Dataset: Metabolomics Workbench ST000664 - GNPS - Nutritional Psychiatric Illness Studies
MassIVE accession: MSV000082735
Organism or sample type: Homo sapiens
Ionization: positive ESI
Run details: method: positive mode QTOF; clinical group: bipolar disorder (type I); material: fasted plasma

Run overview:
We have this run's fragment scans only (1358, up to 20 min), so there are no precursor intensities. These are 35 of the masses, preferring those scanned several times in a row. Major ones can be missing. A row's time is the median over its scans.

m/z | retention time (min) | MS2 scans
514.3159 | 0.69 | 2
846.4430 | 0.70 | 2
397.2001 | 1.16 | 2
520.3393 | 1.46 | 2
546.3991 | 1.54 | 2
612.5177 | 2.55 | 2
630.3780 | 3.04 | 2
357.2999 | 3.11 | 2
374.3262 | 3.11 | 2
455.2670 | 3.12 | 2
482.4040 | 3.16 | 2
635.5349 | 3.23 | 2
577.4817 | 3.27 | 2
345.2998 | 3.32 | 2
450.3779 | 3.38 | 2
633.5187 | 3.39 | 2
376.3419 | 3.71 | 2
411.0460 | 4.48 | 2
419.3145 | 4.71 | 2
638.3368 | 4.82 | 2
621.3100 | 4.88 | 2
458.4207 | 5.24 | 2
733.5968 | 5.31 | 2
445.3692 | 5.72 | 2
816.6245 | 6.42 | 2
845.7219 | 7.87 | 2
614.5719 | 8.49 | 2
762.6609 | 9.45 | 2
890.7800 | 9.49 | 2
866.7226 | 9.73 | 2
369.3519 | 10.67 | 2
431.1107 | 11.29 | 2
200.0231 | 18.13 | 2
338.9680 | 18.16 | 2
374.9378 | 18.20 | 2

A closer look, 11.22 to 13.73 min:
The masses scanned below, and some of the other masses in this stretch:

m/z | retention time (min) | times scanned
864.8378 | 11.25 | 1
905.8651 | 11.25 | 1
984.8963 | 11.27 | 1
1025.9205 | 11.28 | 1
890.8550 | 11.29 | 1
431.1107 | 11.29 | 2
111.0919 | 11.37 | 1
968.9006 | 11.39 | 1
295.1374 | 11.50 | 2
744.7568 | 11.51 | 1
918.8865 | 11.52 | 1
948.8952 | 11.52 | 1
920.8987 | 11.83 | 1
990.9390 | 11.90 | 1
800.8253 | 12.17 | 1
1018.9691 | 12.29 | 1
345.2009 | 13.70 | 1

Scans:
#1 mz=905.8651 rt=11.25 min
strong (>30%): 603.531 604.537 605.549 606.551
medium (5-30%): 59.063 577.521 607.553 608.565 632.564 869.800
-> The ion is C57H113N2O5+. Another ion of the same compound would help confirm this.
Annotated peaks:
- 577.521: C37H69O4+
- 605.549: C39H73O4+
- 606.551: C38H72NO4+
- 608.565: C38H74NO4+

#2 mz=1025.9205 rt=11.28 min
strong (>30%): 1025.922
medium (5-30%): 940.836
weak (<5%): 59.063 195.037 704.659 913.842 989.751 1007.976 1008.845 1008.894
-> The ion is C65H121N2O6+. Another ion of the same compound would help confirm this.
Annotated peaks:
- 704.659: C45H86NO4+
- 940.836: C60H110NO6+ (loss of C5H11N)
- 1008.894: C65H118NO6+ (loss of NH3)
- 1025.922: C65H121N2O6+ (precursor)

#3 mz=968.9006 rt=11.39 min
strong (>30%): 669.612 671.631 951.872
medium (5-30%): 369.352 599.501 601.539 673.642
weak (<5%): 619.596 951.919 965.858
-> The ion is C63H118NO5+. Another ion of the same compound would help confirm this.
Annotated peaks:
- 369.352: C27H45+
- 599.501: C39H67O4+
- 671.631: C45H83O3+
- 673.642: C44H83NO3+•
- 951.872: C63H115O5+ (loss of NH3)

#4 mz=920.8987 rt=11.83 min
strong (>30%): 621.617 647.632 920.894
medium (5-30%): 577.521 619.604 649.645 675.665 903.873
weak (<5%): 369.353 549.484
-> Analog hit: TG O-58:2 | [M+NH4]+ | delta -26.0157 | -C2H2. That gives C59H114O5 ([M+NH4]+). Reads as C2H2 fewer. The scaffold is a hypothesis.
Annotated peaks:
- 619.604: C41H79O3+
- 647.632: C43H83O3+
- 920.894: C59H118NO5+ (precursor)

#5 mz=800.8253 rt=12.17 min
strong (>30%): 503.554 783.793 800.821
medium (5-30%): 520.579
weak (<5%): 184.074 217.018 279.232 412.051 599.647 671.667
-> Tentative composition C54H106NO2+.
Annotated peaks:
- 279.232: C18H31O2+
- 503.554: C36H71+
- 599.647: C43H83+
- 783.793: C54H103O2+ (loss of NH3)
- 800.821: C54H106NO2+ (precursor)

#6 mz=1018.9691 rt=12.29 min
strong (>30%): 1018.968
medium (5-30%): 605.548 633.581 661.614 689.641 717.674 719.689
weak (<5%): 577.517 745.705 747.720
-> Lipid: TG 62:1 (C65H124O6, [M+NH4]+).
Annotated peaks:
- 577.517: C37H69O4+
- 605.548: C39H73O4+
- 633.581: C41H77O4+
- 661.614: C43H81O4+
- 717.674: C47H89O4+
- 719.689: C47H91O4+
- 745.705: C49H93O4+
- 747.720: C49H95O4+
- 1018.968: C65H128NO6+ (precursor)

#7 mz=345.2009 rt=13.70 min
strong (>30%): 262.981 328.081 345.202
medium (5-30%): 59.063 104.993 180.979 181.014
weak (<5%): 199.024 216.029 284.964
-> Tentative composition C16H29N2O6+. Another ion of the same compound would help confirm this. Much of the strong signal is not assigned to this ion.

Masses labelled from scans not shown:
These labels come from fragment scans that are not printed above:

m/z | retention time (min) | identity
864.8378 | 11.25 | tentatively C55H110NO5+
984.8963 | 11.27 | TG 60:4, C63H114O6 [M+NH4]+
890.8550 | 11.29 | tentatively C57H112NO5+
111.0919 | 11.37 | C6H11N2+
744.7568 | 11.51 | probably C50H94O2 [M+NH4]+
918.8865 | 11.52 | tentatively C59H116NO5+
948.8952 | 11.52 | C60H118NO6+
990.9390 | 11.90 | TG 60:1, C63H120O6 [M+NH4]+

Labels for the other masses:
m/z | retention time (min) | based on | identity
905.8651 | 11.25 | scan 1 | probably C57H113N2O5+
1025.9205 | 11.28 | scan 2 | probably C65H121N2O6+
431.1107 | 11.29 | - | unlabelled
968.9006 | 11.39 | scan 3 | probably C63H118NO5+
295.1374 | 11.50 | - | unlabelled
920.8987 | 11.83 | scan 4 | probably C59H114O5 [M+NH4]+
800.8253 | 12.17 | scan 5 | tentatively C54H106NO2+
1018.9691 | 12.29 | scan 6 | TG 62:1, C65H124O6 [M+NH4]+
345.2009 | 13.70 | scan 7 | tentatively C16H29N2O6+ (the spectrum may be mixed)